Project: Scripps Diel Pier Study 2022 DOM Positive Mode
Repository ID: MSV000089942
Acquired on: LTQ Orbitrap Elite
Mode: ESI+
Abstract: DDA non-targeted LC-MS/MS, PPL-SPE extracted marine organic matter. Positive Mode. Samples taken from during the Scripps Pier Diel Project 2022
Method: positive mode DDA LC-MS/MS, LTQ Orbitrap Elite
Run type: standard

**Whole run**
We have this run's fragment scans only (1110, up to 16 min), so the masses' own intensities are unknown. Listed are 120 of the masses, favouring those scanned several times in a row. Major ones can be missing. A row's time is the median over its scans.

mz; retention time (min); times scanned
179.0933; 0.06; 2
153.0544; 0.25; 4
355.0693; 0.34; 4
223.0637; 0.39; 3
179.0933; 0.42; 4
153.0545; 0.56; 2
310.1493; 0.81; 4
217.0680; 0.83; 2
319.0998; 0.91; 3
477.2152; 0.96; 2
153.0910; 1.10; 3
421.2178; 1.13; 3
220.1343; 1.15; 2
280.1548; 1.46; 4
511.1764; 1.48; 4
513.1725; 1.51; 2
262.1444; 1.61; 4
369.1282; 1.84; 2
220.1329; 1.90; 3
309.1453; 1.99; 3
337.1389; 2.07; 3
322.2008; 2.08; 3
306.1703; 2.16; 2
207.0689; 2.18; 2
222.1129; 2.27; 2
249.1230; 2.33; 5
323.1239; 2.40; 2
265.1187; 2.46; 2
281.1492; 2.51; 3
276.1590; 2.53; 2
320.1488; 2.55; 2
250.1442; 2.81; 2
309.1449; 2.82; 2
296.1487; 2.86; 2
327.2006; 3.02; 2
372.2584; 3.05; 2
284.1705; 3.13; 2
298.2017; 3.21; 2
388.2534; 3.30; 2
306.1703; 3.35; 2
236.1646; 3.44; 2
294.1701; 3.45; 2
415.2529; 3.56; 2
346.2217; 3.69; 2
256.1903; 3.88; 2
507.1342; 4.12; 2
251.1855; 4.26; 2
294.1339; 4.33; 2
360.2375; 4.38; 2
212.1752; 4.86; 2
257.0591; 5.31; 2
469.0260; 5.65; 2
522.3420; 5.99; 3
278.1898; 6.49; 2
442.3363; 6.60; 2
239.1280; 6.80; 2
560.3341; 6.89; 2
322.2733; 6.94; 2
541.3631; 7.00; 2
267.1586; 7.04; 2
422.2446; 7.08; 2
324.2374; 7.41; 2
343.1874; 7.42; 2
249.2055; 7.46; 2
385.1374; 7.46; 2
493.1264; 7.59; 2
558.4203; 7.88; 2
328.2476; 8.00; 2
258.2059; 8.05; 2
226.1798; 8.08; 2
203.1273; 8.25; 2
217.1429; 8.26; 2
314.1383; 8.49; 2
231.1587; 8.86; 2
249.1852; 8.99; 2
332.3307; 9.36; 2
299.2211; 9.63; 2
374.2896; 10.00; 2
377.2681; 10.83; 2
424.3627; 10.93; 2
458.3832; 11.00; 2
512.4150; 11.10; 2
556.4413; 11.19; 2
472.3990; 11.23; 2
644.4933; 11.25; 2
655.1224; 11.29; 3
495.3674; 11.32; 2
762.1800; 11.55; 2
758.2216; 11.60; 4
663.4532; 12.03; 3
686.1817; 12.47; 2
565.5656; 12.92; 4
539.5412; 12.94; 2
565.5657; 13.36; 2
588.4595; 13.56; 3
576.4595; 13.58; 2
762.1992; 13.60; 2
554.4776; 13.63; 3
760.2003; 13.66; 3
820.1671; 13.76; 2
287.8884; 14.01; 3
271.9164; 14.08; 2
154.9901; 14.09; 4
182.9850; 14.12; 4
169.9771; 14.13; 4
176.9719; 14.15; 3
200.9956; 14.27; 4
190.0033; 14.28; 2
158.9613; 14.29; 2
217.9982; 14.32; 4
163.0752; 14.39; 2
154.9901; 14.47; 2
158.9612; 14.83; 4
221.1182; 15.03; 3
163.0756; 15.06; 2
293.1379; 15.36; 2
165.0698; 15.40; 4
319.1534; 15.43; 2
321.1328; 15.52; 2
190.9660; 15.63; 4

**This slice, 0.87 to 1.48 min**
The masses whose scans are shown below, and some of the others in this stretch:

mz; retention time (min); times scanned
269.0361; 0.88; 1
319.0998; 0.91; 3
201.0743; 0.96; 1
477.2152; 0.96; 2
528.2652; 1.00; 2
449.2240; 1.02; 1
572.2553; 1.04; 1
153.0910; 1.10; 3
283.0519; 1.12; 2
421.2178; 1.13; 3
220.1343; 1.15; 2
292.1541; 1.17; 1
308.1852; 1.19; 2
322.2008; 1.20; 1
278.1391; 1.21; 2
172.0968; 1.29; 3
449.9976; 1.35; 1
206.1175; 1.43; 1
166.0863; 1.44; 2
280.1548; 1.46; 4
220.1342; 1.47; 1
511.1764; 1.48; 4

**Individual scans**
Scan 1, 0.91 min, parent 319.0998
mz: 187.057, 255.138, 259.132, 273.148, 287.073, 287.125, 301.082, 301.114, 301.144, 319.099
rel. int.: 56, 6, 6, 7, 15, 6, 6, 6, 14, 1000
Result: Likely formula C11H20O9 ([M+Na]+, ion C11H20NaO9+). (p = 0.97). Class: Organooxygen compounds.
Possible structures for C11H20O9 [M+Na]+ (probability): COC1OC(COC2OC(CO)C(O)C2O)C(O)C1O: 0.16 | COC1OC(CO)C(OC2OC(CO)C(O)C2O)C1O: 0.11 | COC1OCC(O)C(OC2OCC(O)C(O)C2O)C1O: 0.10 | COC1OC(CO)C(O)C1OC1OC(CO)C(O)C1O: 0.10 | none of these: 0.53
Fragment ions: 187.057 C6H12NaO5+ | 287.073 C10H16NaO8+ loss of CH4O | 319.099 precursor

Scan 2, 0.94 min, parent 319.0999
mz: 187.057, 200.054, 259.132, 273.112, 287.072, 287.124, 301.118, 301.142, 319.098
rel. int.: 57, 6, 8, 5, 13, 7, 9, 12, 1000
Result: Likely formula C11H20O9 ([M+Na]+, ion C11H20NaO9+). (p = 0.96).
Possible structures for C11H20O9 [M+Na]+ (probability): COC1OC(COC2OC(CO)C(O)C2O)C(O)C1O: 0.16 | COC1OC(CO)C(OC2OC(CO)C(O)C2O)C1O: 0.11 | COC1OCC(O)C(OC2OCC(O)C(O)C2O)C1O: 0.10 | COC1OC(CO)C(O)C1OC1OC(CO)C(O)C1O: 0.10 | none of these: 0.53
Fragment ions: 187.057 C6H12NaO5+ | 287.072 C10H16NaO8+ loss of CH4O | 319.098 precursor

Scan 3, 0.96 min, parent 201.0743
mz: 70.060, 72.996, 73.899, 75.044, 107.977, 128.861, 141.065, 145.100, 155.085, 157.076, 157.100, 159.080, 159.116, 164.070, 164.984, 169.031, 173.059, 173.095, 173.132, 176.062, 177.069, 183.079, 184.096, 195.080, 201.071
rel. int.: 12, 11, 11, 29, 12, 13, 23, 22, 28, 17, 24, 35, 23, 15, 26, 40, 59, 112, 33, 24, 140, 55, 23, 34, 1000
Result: Low-mass fragments fit 155.085 C12H11+, 141.065 C6H9N2O2+, 75.044 C3H7O2+. Formula: undetermined. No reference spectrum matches.

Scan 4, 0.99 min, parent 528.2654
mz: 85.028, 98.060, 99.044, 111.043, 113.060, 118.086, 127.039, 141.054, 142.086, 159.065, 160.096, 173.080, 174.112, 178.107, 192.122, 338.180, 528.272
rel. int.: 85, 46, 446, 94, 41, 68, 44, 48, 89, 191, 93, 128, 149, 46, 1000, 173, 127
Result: Likely formula C22H41NO13 ([M+H]+, ion C22H42NO13+). (p = 0.94).
Fragment ions: 85.028 C4H5O2+ | 98.060 C5H8NO+ | 99.044 C5H7O2+ | 111.043 C6H7O2+ | 113.060 C6H9O2+ | 118.086 C5H12NO2+ | 127.039 C6H7O3+ | 141.054 C7H9O3+ | 142.086 C7H12NO2+ | 159.065 C7H11O4+ | 160.096 C7H14NO3+ | 173.080 C8H13O4+ | 174.112 C8H16NO3+ | 178.107 C7H16NO4+ | 192.122 C8H18NO4+ | 338.180 C14H28NO8+

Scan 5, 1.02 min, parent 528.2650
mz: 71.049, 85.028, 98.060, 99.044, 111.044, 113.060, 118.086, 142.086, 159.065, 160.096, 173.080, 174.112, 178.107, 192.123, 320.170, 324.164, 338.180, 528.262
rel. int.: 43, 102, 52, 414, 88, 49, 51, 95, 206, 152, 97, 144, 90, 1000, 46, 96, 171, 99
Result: Likely formula C22H41NO13 ([M+H]+, ion C22H42NO13+). (p = 0.93).
Fragment ions: 71.049 C4H7O+ | 85.028 C4H5O2+ | 98.060 C5H8NO+ | 99.044 C5H7O2+ | 111.044 C6H7O2+ | 113.060 C6H9O2+ | 118.086 C5H12NO2+ | 142.086 C7H12NO2+ | 159.065 C7H11O4+ | 160.096 C7H14NO3+ | 173.080 C8H13O4+ | 174.112 C8H16NO3+ | 178.107 C7H16NO4+ | 192.123 C8H18NO4+ | 320.170 C14H26NO7+ | 324.164 C13H26NO8+ | 338.180 C14H28NO8+ | 528.262 precursor

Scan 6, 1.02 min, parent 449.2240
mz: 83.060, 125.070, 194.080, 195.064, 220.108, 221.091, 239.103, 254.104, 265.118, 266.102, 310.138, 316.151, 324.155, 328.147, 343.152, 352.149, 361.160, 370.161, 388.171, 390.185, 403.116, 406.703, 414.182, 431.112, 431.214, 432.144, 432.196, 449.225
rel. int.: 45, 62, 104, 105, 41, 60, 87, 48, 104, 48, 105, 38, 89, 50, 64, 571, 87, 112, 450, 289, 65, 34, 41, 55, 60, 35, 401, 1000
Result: Losses from the precursor: NH3 to 432.196. Low-mass fragments fit 125.070 C6H9N2O+, 83.060 C4H7N2+. Formula candidates: C21H34N2NaO7+, score 0.41. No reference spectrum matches.

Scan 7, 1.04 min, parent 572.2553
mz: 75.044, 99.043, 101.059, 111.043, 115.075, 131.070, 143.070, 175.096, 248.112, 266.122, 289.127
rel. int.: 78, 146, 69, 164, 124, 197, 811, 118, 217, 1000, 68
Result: Ion formula probably C23H42NO15+. (p = 0.67).
Fragment ions: 75.044 C3H7O2+ | 99.043 C5H7O2+ | 101.059 C5H9O2+ | 111.043 C6H7O2+ | 115.075 C6H11O2+ | 131.070 C6H11O3+ | 143.070 C7H11O3+ | 175.096 C8H15O4+ | 248.112 C10H18NO6+ | 266.122 C10H20NO7+ | 289.127 C13H21O7+

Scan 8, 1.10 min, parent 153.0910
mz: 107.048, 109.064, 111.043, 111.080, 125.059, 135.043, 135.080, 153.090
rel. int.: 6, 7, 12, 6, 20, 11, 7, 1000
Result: Likely formula C9H12O2 ([M+H]+, ion C9H13O2+). (p = 0.83).
Fragment ions: 107.048 C7H7O+ loss of C2H6O | 109.064 C7H9O+ loss of C2H4O | 111.043 C6H7O2+ loss of C3H6 | 111.080 C7H11O+ loss of C2H2O | 125.059 C7H9O2+ loss of C2H4 | 135.080 C9H11O+ loss of H2O | 153.090 precursor

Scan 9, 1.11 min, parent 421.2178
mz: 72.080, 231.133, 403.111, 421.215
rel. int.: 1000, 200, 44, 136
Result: Low-mass fragments fit 72.080 C4H10N+. Formula candidates: C18H33N2O9+, score 0.43. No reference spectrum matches.

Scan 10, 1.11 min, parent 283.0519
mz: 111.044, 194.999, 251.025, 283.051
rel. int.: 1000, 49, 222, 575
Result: Losses from the precursor: CH4O to 251.025. Formula candidates: C17H12ClO2+, score 0.23; C15H11N2O2S+, score 0.09; C16H12O3P+, score 0.09. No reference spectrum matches.

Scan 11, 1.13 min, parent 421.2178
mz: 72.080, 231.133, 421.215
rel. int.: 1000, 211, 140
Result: Formula candidates: C18H33N2O9+, score 0.63. If C18H33N2O9+: fragments: 231.133 C10H19N2O4+, 72.080 C4H10N+. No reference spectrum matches.

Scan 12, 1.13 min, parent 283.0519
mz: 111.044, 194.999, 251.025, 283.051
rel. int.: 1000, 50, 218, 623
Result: Losses from the precursor: CH4O to 251.025. Formula candidates: C17H12ClO2+, score 0.24; C16H12O3P+, score 0.09. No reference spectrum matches.

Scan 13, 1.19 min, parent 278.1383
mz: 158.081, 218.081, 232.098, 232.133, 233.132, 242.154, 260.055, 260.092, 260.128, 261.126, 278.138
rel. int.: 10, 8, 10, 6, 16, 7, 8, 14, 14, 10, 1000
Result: Ion formula probably C15H20NO4+. This scan alone may not settle the call.

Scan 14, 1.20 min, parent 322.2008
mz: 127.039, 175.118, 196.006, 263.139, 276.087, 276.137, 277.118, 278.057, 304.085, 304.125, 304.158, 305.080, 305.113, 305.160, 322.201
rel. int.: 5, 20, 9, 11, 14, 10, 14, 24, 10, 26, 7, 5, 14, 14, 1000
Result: Ion formula probably C18H28NO4+. The call may need more than this one scan.

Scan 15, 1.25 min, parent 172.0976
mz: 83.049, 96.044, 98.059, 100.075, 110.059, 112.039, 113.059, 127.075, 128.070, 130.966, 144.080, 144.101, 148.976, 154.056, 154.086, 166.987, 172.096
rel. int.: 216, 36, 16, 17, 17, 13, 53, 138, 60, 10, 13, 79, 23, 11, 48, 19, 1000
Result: Likely formula C8H13NO3 ([M+H]+, ion C8H14NO3+). (p = 0.82).
Possible structures for C8H13NO3 [M+H]+ (probability): 1,4-dioxa-8-azaspiro[4.5]decane-8-carbaldehyde, O=CN1CCC2(CC1)OCCO2: 0.35 | 1,4-dioxa-9-azaspiro[4.5]decane-9-carbaldehyde, O=CN1CCCC2(C1)OCCO2: 0.07 | none of these: 0.58
Fragment ions: 83.049 C5H7O+ loss of C3H7NO2 | 96.044 C5H6NO+ loss of C3H8O2 | 98.059 C5H8NO+ loss of C3H6O2 | 100.075 C5H10NO+ loss of C3H4O2 | 110.059 C6H8NO+ loss of C2H6O2 | 112.039 C5H6NO2+ loss of C3H8O | 113.059 C6H9O2+ loss of C2H5NO | 127.075 C7H11O2+ loss of CH3NO | 128.070 C6H10NO2+ loss of C2H4O | 144.101 C7H14NO2+ loss of CO | 154.086 C8H12NO2+ loss of H2O | 172.096 precursor

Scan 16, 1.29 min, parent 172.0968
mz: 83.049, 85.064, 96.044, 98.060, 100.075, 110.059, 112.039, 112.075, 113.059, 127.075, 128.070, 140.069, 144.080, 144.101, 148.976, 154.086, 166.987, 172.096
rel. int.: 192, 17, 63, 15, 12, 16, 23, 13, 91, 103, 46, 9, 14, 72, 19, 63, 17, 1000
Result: Likely formula C8H13NO3 ([M+H]+, ion C8H14NO3+). (p = 0.80).
Possible structures for C8H13NO3 [M+H]+ (probability): 1,4-dioxa-8-azaspiro[4.5]decane-8-carbaldehyde, O=CN1CCC2(CC1)OCCO2: 0.34 | 1,4-dioxa-9-azaspiro[4.5]decane-9-carbaldehyde, O=CN1CCCC2(C1)OCCO2: 0.07 | none of these: 0.59
Fragment ions: 83.049 C5H7O+ loss of C3H7NO2 | 85.064 C5H9O+ loss of C3H5NO2 | 96.044 C5H6NO+ loss of C3H8O2 | 98.060 C5H8NO+ loss of C3H6O2 | 100.075 C5H10NO+ loss of C3H4O2 | 110.059 C6H8NO+ loss of C2H6O2 | 112.039 C5H6NO2+ loss of C3H8O | 112.075 C6H10NO+ loss of C2H4O2 | 113.059 C6H9O2+ loss of C2H5NO | 127.075 C7H11O2+ loss of CH3NO | 128.070 C6H10NO2+ loss of C2H4O | 140.069 C7H10NO2+ loss of CH4O | 144.101 C7H14NO2+ loss of CO | 154.086 C8H12NO2+ loss of H2O | 172.096 precursor

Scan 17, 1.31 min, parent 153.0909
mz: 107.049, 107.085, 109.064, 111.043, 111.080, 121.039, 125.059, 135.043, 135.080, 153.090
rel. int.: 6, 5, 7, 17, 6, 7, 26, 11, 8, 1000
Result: Likely formula C9H12O2 ([M+H]+, ion C9H13O2+). (p = 0.83).
Fragment ions: 107.049 C7H7O+ loss of C2H6O | 107.085 C8H11+ loss of CH2O2 | 109.064 C7H9O+ loss of C2H4O | 111.043 C6H7O2+ loss of C3H6 | 111.080 C7H11O+ loss of C2H2O | 125.059 C7H9O2+ loss of C2H4 | 135.080 C9H11O+ loss of H2O | 153.090 precursor

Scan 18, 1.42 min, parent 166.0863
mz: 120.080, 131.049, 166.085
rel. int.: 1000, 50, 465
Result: Phenylalanine, NC(Cc1ccccc1)C(=O)O; C9H11NO2, [M+H]+. No standard was run. (p = 0.93).
Possible structures for C9H11NO2 [M+H]+ (probability): Phenylalanine, NC(Cc1ccccc1)C(=O)O: 0.93 | none of these: 0.07
Fragment ions: 120.080 C8H10N+ phenylalanine immonium | 131.049 C9H7O+ loss of H2O + NH3 | 166.085 precursor

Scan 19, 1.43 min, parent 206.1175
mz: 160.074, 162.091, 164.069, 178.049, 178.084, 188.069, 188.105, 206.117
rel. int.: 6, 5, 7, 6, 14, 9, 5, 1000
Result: Ion formula C12H16NO2+; adduct and structure open.

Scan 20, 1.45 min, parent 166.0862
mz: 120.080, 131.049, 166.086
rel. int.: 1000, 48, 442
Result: Phenylalanine, NC(Cc1ccccc1)C(=O)O; C9H11NO2, [M+H]+. No standard was run. (p = 0.93). Class: Carboxylic acids and derivatives.
Possible structures for C9H11NO2 [M+H]+ (probability): Phenylalanine, NC(Cc1ccccc1)C(=O)O: 0.93 | none of these: 0.07
Fragment ions: 120.080 C8H10N+ phenylalanine immonium | 131.049 C9H7O+ loss of H2O + NH3 | 166.086 precursor

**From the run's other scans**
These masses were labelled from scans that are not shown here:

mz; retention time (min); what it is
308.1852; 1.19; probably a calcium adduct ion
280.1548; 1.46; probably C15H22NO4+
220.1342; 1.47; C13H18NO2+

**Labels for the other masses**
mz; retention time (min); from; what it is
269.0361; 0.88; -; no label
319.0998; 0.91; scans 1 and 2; probably C11H20O9 [M+Na]+
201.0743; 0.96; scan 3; no label
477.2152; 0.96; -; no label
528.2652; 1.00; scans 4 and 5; probably C22H41NO13 [M+H]+
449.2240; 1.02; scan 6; no label
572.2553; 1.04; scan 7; tentatively C23H42NO15+
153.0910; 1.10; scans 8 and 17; probably C9H12O2 [M+H]+
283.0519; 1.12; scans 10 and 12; no label
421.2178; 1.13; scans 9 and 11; no label
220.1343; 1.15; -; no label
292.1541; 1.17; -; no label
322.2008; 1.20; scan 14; tentatively C18H28NO4+
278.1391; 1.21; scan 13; tentatively C15H20NO4+
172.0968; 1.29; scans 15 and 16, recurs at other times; probably C8H13NO3 [M+H]+ (perhaps background, or a peak's tail)
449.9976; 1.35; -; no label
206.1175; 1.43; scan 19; probably C12H16NO2+
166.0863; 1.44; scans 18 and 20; Phenylalanine, C9H11NO2 [M+H]+
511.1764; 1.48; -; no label